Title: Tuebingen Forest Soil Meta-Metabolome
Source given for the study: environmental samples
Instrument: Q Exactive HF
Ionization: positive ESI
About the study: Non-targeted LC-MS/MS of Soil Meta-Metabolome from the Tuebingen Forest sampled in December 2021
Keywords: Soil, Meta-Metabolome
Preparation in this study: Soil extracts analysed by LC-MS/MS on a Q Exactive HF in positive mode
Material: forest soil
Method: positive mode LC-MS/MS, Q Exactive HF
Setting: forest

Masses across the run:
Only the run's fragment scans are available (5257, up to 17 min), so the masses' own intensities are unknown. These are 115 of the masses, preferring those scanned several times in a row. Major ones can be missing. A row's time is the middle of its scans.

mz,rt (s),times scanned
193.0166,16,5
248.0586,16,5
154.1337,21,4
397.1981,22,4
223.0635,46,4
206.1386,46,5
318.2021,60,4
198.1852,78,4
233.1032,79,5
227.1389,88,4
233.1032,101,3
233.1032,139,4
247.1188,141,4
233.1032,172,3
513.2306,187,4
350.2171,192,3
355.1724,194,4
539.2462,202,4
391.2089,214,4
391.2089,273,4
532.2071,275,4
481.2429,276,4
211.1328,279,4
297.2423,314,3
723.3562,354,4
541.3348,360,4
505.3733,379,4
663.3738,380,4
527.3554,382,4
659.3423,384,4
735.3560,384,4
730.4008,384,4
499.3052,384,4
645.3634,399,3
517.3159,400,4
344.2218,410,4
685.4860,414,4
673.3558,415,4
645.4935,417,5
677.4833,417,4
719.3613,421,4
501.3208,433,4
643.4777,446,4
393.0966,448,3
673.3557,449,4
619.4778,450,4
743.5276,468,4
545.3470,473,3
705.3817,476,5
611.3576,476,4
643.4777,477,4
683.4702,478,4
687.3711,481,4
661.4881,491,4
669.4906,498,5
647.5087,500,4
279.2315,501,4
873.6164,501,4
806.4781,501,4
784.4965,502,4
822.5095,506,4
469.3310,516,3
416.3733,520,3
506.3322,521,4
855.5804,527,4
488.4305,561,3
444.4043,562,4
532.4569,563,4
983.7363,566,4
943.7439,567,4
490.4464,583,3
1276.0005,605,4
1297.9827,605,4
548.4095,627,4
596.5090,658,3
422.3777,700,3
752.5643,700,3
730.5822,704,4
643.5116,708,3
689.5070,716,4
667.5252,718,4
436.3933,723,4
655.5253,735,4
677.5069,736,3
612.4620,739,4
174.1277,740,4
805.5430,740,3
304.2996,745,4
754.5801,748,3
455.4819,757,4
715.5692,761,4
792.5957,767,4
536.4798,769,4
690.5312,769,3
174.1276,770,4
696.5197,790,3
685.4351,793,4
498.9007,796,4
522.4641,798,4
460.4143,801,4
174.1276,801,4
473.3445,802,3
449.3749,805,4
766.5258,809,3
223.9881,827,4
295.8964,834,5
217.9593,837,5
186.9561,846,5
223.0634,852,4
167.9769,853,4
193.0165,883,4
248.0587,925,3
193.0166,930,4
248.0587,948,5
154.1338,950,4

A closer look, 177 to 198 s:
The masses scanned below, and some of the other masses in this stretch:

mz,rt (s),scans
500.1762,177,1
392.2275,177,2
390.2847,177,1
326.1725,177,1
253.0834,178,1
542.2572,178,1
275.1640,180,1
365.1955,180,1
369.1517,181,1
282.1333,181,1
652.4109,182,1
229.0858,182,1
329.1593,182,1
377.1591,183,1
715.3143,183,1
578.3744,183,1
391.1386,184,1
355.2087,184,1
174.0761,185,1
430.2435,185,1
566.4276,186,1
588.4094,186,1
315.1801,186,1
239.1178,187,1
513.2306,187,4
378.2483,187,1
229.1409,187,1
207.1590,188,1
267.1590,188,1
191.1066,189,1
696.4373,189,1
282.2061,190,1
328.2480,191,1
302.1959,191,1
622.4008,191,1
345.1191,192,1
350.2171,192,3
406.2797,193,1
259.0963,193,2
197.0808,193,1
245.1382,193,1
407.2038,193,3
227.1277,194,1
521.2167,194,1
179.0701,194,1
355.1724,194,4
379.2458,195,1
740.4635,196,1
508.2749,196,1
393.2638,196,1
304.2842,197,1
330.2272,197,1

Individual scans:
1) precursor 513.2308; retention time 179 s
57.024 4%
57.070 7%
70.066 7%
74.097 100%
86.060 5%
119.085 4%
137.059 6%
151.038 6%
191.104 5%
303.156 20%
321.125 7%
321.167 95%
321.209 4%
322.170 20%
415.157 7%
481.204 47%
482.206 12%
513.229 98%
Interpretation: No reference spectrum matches. Formula: undetermined. Neutral losses: CH4O to 481.204. Fragments with one fitting formula: 74.097 C4H12N+, 70.066 C4H8N+, 57.070 C4H9+.

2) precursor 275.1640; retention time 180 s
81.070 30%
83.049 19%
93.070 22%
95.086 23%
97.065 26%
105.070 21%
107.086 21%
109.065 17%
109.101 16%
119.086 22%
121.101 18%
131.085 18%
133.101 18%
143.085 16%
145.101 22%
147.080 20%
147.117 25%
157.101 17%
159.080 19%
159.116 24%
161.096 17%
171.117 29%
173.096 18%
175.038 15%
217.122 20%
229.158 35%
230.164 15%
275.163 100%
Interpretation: Ion C17H23O3+, likely [M+H]+ of C17H22O3; structure open. (p = 0.89).
Annotated peaks:
- 81.070 C6H9+
- 83.049 C5H7O+
- 93.070 C7H9+
- 95.086 C7H11+
- 97.065 C6H9O+
- 105.070 C8H9+
- 107.086 C8H11+
- 109.065 C7H9O+
- 109.101 C8H13+
- 119.086 C9H11+
- 143.085 C11H11+
- 147.080 C10H11O+
- 157.101 C12H13+
- 159.080 C11H11O+
- 161.096 C11H13O+
- 171.117 C13H15+
- 173.096 C12H13O+
- 175.038 C10H7O3+
- 217.122 C14H17O2+ loss of C3H6O
- 229.158 C16H21O+ loss of CH2O2
- 275.163 precursor
Chance of each structure for C17H22O3 [M+H]+:
- CC12CCCC3(OC1=O)C2CC=C1CC(=O)CCC13C: 9%
- CC1(C(=O)O)CCCC2(C)C3=CC(=O)CCC3=CCC12: 7%
- CC12CCC(=O)C=C1CCC1C2=CCCC1(C)C(=O)O: 6%
- CC1C(=O)CCC2(C)C1=CCC1(C(=O)O)CCCC=C21: 5%
- none of these: 73%

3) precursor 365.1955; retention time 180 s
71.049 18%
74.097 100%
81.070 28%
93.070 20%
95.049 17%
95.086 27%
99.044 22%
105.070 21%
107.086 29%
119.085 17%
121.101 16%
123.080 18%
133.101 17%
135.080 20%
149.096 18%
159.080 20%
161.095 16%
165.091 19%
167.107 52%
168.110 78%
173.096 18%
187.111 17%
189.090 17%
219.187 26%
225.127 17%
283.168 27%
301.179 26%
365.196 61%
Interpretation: Tentative composition C20H29O6+. (p = 0.85).
Annotated peaks:
- 71.049 C4H7O+
- 81.070 C6H9+
- 93.070 C7H9+
- 95.049 C6H7O+
- 95.086 C7H11+
- 99.044 C5H7O2+
- 105.070 C8H9+
- 107.086 C8H11+
- 119.085 C9H11+
- 123.080 C8H11O+
- 135.080 C9H11O+
- 149.096 C10H13O+
- 159.080 C11H11O+
- 165.091 C10H13O2+
- 167.107 C10H15O2+
- 173.096 C12H13O+
- 187.111 C13H15O+
- 365.196 precursor

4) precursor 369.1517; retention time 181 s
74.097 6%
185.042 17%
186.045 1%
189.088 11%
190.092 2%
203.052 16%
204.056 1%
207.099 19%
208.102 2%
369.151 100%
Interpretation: Ion C16H26NaO8+, likely [M+Na]+ of C16H26O8; structure open. (p = 0.92).
Annotated peaks:
- 185.042 C6H10NaO5+
- 189.088 C10H14NaO2+
- 203.052 C6H12NaO6+
- 207.099 C10H16NaO3+
- 369.151 precursor

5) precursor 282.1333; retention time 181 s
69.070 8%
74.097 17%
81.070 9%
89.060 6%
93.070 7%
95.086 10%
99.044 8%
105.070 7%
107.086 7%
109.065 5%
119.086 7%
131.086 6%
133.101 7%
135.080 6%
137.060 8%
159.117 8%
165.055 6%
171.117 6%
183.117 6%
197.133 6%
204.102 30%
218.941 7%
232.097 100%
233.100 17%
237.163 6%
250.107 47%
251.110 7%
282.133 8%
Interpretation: Ion C14H20NO5+, likely [M+H]+ of C14H19NO5; structure open. (p = 0.92).
Annotated peaks:
- 69.070 C5H9+
- 74.097 C4H12N+
- 81.070 C6H9+
- 89.060 C4H9O2+
- 93.070 C7H9+
- 95.086 C7H11+
- 99.044 C5H7O2+
- 105.070 C8H9+
- 107.086 C8H11+
- 109.065 C7H9O+
- 119.086 C9H11+
- 135.080 C9H11O+
- 137.060 C8H9O2+
- 165.055 C9H9O3+
- 171.117 C13H15+
- 204.102 C12H14NO2+ loss of C2H6O3
- 232.097 C13H14NO3+
- 250.107 C13H16NO4+ loss of CH4O
- 282.133 precursor

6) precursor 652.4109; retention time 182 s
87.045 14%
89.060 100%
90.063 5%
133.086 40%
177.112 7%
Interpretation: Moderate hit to HO-PEG14-OH, OCCOCCOCCOCCOCCOCCOCCOCCOCCOCCOCCOCCOCCOCCO; C28H58O15 as [M+NH4]+. The formula is firmer than the structure.
Annotated peaks:
- 87.045 C4H7O2+
- 89.060 C4H9O2+
- 177.112 C8H17O4+

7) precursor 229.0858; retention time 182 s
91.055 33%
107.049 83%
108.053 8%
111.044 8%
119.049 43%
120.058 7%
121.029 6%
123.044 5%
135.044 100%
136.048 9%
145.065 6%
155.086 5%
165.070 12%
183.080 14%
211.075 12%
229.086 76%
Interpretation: Ion formula C14H13O3+; adduct and structure open. (p = 1.00). Likely class: Stilbenes.
Annotated peaks:
- 91.055 C7H7+
- 107.049 C7H7O+
- 111.044 C6H7O2+
- 119.049 C8H7O+
- 121.029 C7H5O2+
- 123.044 C7H7O2+
- 135.044 C8H7O2+ loss of C6H6O
- 145.065 C10H9O+ loss of C4H4O2
- 155.086 C12H11+ loss of C2H2O3
- 165.070 C13H9+ loss of CH2O2 + H2O
- 183.080 C13H11O+ loss of CH2O2
- 211.075 C14H11O2+ loss of H2O
- 229.086 precursor

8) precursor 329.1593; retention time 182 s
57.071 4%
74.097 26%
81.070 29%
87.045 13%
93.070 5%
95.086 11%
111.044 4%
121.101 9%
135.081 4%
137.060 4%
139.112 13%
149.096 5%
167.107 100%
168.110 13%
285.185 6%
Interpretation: Ion C16H25O7+, likely [M+H]+ of C16H24O7; structure open. (p = 0.84).
Annotated peaks:
- 57.071 C4H9+
- 81.070 C6H9+
- 87.045 C4H7O2+
- 93.070 C7H9+
- 95.086 C7H11+
- 111.044 C6H7O2+
- 135.081 C9H11O+
- 137.060 C8H9O2+
- 139.112 C9H15O+
- 149.096 C10H13O+
- 167.107 C10H15O2+

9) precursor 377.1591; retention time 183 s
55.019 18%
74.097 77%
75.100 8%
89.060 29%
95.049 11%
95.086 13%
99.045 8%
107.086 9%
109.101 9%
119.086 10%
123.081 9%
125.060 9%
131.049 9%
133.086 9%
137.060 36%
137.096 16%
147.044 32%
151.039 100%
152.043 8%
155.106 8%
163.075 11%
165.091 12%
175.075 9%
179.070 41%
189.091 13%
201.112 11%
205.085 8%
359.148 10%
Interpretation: Ion C20H25O7+, likely [M+H]+ of C20H24O7; structure open. (p = 0.92).
Annotated peaks:
- 55.019 C3H3O+
- 89.060 C4H9O2+
- 95.049 C6H7O+
- 95.086 C7H11+
- 99.045 C5H7O2+
- 107.086 C8H11+
- 109.101 C8H13+
- 119.086 C9H11+
- 123.081 C8H11O+
- 125.060 C7H9O2+
- 131.049 C9H7O+
- 137.060 C8H9O2+
- 137.096 C9H13O+
- 147.044 C9H7O2+
- 151.039 C8H7O3+
- 155.106 C9H15O2+
- 163.075 C10H11O2+
- 165.091 C10H13O2+
- 175.075 C11H11O2+
- 179.070 C10H11O3+
- 189.091 C12H13O2+
- 201.112 C10H17O4+
Chance of each structure for C20H24O7 [M+H]+:
- COc1cc(C(O)C(CO)Oc2ccc(C=CCO)cc2OC)ccc1O: 15%
- COc1cc(C2OC(C(OC)c3ccc(O)c(OC)c3)CC2O)ccc1O: 5%
- none of these: 80%

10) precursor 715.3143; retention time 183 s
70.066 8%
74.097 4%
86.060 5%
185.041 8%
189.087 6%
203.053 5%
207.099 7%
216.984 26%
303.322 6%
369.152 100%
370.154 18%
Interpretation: Elutes with scan 4, and together they fit one molecule, C16H26O8, as [M+Na]+ there and [2M+Na]+ here. The ion is then C32H52NaO16+.
Annotated peaks:
- 185.041 C6H10NaO5+
- 203.053 C6H12NaO6+
- 207.099 C10H16NaO3+
- 369.152 C16H26NaO8+

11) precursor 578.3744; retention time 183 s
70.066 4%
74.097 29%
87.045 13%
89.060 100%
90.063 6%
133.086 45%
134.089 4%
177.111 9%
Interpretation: Ion formula C25H56NO13+; adduct and structure open. (p = 1.00). Likely class: Organooxygen compounds.
Annotated peaks:
- 87.045 C4H7O2+
- 89.060 C4H9O2+
- 177.111 C8H17O4+

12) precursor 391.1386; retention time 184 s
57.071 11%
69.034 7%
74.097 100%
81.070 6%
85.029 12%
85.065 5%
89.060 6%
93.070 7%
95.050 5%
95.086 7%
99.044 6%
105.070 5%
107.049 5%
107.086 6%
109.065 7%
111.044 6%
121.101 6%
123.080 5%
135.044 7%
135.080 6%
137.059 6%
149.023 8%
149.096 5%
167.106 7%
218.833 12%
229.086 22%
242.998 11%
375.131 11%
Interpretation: Ion C20H23O8+, likely [M+H]+ of C20H22O8; structure open. Some main peaks are unassigned, so the spectrum may be mixed.

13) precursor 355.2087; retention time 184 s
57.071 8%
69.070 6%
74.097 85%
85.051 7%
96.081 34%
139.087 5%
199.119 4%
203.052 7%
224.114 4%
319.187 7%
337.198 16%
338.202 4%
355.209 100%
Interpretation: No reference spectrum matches. Candidate ion formulas, none certain: C15H27N6O4+, score 0.89. Top candidate: [M+H]+ of C15H26N6O4. Under C15H27N6O4+: assigned ions: 337.198 C15H25N6O3+, 319.187 C15H23N6O2+, 224.114 C9H14N5O2+, 199.119 C8H15N4O2+, 139.087 C7H11N2O+, 96.081 C6H10N+, 74.097 C4H12N+, 69.070 C5H9+, 57.071 C4H9+. Neutral losses: H2O to 337.198.

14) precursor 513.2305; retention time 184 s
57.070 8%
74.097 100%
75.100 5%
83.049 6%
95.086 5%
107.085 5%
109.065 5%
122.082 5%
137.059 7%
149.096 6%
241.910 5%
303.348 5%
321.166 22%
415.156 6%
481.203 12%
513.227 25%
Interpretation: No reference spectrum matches. Formula: undetermined. Fragments with one fitting formula: 149.096 C10H13O+, 83.049 C5H7O+.

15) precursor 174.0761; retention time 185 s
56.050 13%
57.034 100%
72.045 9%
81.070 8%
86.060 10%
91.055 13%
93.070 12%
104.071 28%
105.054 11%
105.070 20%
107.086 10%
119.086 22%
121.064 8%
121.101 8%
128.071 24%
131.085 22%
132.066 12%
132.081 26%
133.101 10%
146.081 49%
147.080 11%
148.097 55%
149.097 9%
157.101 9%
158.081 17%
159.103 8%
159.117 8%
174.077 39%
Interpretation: Ion formula C7H12NO4+; adduct and structure open. (p = 0.98).
Annotated peaks:
- 56.050 C3H6N+
- 57.034 C3H5O+
- 72.045 C3H6NO+
- 81.070 C6H9+ loss of CH3NO4
- 86.060 C4H8NO+ loss of C3H4O3
- 104.071 C4H10NO2+ loss of C3H2O2
- 105.054 C4H9O3+ loss of C3H3NO
- 128.071 C6H10NO2+ loss of CH2O2
- 132.066 C5H10NO3+ loss of C2H2O
- 146.081 C6H12NO3+ loss of CO
- 174.077 precursor

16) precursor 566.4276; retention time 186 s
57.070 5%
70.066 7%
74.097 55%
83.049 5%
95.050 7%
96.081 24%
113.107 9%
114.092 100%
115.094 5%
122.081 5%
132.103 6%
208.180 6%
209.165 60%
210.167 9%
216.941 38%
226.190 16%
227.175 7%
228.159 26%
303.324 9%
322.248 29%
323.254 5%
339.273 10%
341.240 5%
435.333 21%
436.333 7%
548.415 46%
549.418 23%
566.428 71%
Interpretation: Tentatively O=C1CCCCCNC(=O)CCCCCNC(=O)CCCCCNC(=O)CCCCCNC(=O)CCCCCN1 (C30H55N5O5, [M+H]+). (p = 0.54).
Annotated peaks:
- 57.070 C4H9+
- 70.066 C4H8N+
- 74.097 C4H12N+
- 83.049 C5H7O+
- 95.050 C6H7O+
- 96.081 C6H10N+
- 113.107 C6H13N2+
- 114.092 C6H12NO+
- 122.081 C4H12NO3+
- 132.103 C6H14NO2+
- 208.180 C12H22N3+
- 209.165 C12H21N2O+
- 227.175 C12H23N2O2+
- 228.159 C12H22NO3+
- 323.254 C15H35N2O5+
- 435.333 C24H43N4O3+
- 436.333 C28H42N3O+
- 566.428 precursor
Chance of each structure for C30H55N5O5 [M+H]+:
- O=C1CCCCCNC(=O)CCCCCNC(=O)CCCCCNC(=O)CCCCCNC(=O)CCCCCN1: 54%
- none of these: 46%

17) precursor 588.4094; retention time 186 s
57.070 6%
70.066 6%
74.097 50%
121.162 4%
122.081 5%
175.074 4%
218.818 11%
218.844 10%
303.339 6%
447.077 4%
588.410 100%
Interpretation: Comes out with scan 16, and the two masses fit one molecule, C30H55N5O5, as [M+H]+ there and [M+Na]+ here. Tentatively O=C1CCCCCNC(=O)CCCCCNC(=O)CCCCCNC(=O)CCCCCNC(=O)CCCCCN1 (C30H55N5O5, [M+Na]+). This ion alone may not settle the call. (p = 0.53).
Annotated peaks:
- 57.070 C4H9+
- 70.066 C4H8N+
- 74.097 C4H12N+
- 122.081 C4H12NO3+
- 588.410 precursor

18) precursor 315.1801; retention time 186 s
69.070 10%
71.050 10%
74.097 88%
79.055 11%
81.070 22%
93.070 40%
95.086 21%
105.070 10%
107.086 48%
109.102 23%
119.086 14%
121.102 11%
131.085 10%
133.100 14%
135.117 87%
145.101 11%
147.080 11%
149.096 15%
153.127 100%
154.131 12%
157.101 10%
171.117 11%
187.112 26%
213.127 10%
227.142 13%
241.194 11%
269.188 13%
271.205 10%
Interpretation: Tentative composition C16H27O6+. (p = 0.62).
Annotated peaks:
- 69.070 C5H9+
- 71.050 C4H7O+
- 79.055 C6H7+
- 81.070 C6H9+
- 93.070 C7H9+
- 95.086 C7H11+
- 105.070 C8H9+
- 107.086 C8H11+
- 109.102 C8H13+
- 119.086 C9H11+
- 147.080 C10H11O+
- 149.096 C10H13O+
- 153.127 C10H17O+
- 157.101 C12H13+
- 171.117 C13H15+
- 187.112 C13H15O+
- 213.127 C15H17O+
Chance of each structure:
- 2,7-Dimethyl-2,4-octadiene-1,8-diol 8-O-b-glucopyranoside, CC(=CC=CCC(C)COC1OC(CO)C(O)C(O)C1O)CO as [M+H-H2O]+: 8%
- Perilloside A, C=C(C)C1CC=C(COC2OC(CO)C(O)C(O)C2O)CC1 as [M+H]+: 6%
- C=CC(C)(O)CCC=C(C)COC1OC(CO)C(O)C(O)C1O as [M+H-H2O]+: 5%
- none of these: 81%

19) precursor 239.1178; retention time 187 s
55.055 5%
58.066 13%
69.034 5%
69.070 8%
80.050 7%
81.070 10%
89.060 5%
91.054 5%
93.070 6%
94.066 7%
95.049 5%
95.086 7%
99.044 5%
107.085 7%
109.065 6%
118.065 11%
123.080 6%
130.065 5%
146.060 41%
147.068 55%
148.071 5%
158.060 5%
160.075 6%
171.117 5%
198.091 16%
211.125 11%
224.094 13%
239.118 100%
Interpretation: Tentative composition C15H15N2O+. (p = 0.63).
Annotated peaks:
- 55.055 C4H7+
- 58.066 C3H8N+
- 69.034 C4H5O+
- 69.070 C5H9+
- 80.050 C5H6N+
- 81.070 C6H9+
- 91.054 C7H7+
- 93.070 C7H9+
- 94.066 C6H8N+
- 95.049 C6H7O+
- 95.086 C7H11+
- 107.085 C8H11+
- 109.065 C7H9O+
- 118.065 C8H8N+
- 123.080 C8H11O+
- 130.065 C9H8N+
- 146.060 C9H8NO+ loss of C6H7N
- 147.068 C9H9NO+•
- 158.060 C10H8NO+ loss of C5H7N
- 160.075 C10H10NO+ loss of C5H5N
- 171.117 C13H15+ loss of C2N2O
- 198.091 C13H12NO+ loss of C2H3N
- 224.094 C14H12N2O+•
- 239.118 precursor

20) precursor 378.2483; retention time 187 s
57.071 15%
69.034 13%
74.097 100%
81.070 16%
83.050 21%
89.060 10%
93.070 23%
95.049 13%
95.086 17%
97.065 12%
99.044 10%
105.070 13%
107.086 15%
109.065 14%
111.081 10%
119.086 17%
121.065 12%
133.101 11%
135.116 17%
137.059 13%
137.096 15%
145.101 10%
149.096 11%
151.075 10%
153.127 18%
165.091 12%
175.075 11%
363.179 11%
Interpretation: Tentative composition C18H36NO7+. (p = 0.65).
Annotated peaks:
- 57.071 C4H9+
- 69.034 C4H5O+
- 74.097 C4H12N+
- 81.070 C6H9+
- 83.050 C5H7O+
- 89.060 C4H9O2+
- 93.070 C7H9+
- 95.049 C6H7O+
- 95.086 C7H11+
- 97.065 C6H9O+
- 99.044 C5H7O2+
- 105.070 C8H9+
- 107.086 C8H11+
- 109.065 C7H9O+
- 111.081 C7H11O+
- 119.086 C9H11+
- 121.065 C8H9O+
- 137.059 C8H9O2+
- 137.096 C9H13O+
- 149.096 C10H13O+
- 151.075 C9H11O2+
- 153.127 C10H17O+
- 165.091 C10H13O2+
- 175.075 C11H11O2+

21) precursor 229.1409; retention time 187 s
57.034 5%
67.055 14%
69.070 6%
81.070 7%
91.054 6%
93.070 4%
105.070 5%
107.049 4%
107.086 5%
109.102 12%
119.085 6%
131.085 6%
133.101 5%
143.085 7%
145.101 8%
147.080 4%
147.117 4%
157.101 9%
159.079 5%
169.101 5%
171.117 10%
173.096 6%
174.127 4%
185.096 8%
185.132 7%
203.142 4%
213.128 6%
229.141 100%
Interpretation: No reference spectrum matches. Formula: undetermined.

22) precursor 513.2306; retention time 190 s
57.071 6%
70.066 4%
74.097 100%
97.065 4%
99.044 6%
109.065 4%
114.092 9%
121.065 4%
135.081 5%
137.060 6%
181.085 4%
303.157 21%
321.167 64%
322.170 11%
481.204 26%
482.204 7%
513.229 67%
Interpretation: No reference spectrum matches. Formula: undetermined. Fragments with one fitting formula: 114.092 C6H12NO+, 99.044 C5H7O2+, 74.097 C4H12N+.

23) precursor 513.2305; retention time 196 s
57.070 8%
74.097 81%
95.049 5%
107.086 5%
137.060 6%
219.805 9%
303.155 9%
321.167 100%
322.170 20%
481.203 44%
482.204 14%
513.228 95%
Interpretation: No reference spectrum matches. Formula: undetermined. Fragments with one fitting formula: 137.060 C8H9O2+, 95.049 C6H7O+, 74.097 C4H12N+, 57.070 C4H9+.

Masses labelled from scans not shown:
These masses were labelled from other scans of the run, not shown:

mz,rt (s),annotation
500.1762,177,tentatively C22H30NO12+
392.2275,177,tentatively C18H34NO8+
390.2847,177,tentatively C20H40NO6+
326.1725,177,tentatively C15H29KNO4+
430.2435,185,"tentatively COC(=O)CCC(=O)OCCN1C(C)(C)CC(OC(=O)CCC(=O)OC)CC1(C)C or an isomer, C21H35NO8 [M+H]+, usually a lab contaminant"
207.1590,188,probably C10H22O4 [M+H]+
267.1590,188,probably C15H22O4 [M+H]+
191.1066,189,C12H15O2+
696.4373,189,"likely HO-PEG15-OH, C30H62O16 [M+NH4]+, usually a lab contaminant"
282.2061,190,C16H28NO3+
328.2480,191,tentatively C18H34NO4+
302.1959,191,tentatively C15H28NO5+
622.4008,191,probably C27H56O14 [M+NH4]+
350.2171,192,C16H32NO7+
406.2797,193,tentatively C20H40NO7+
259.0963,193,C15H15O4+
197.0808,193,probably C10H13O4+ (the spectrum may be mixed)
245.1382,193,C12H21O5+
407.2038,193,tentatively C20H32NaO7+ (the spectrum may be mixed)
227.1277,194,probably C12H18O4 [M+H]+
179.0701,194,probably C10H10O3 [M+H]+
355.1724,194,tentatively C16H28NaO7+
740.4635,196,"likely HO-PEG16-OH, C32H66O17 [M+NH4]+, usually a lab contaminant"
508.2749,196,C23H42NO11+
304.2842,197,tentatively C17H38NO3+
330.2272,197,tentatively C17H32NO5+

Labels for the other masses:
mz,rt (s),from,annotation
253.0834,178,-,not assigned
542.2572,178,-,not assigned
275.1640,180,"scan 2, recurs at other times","probably C17H22O3 [M+H]+ (perhaps background, or a peak's tail)"
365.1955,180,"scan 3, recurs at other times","tentatively C20H29O6+ (perhaps background, or a peak's tail)"
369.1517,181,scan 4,probably C16H26O8 [M+Na]+
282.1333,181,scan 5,probably C14H19NO5 [M+H]+
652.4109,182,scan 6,"tentatively HO-PEG14-OH or an isomer, C28H58O15 [M+NH4]+, usually a lab contaminant"
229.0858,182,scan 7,C14H13O3+
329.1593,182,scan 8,probably C16H24O7 [M+H]+
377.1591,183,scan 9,probably C20H24O7 [M+H]+
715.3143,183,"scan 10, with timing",probably [2M+Na]+ of the molecule that gives 369.1517 (C16H26O8)
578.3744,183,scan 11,C25H56NO13+
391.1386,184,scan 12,probably C20H22O8 [M+H]+ (the spectrum may be mixed)
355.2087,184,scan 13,not assigned
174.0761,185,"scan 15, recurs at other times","C7H12NO4+ (perhaps background, or a peak's tail)"
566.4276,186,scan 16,"tentatively O=C1CCCCCNC(=O)CCCCCNC(=O)CCCCCNC(=O)CCCCCNC(=O)CCCCCN1, C30H55N5O5 [M+H]+, usually a lab contaminant"
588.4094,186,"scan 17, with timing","probably [M+Na]+ of the molecule that gives 566.4276 (C30H55N5O5), usually a lab contaminant"
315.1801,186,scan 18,tentatively C16H27O6+
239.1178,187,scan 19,tentatively C15H15N2O+
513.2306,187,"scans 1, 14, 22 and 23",not assigned
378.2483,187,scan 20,tentatively C18H36NO7+
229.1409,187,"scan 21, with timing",probably [M+Na]+ of the molecule that gives 207.1590 (C10H22O4)
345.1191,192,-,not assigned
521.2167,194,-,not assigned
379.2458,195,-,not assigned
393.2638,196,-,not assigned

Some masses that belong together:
- At 181 s, 2 masses probably come from one molecule, C16H26O8: 369.1517 [M+Na]+ and 715.3143 [2M+Na]+.
- At 186 s, 2 masses probably come from one molecule, tentatively O=C1CCCCCNC(=O)CCCCCNC(=O)CCCCCNC(=O)CCCCCNC(=O)CCCCCN1 (C30H55N5O5), usually a lab contaminant: 566.4276 [M+H]+ and 588.4094 [M+Na]+.
- At 188 s, 2 masses probably come from one molecule, C10H22O4: 207.1590 [M+H]+ and 229.1409 [M+Na]+.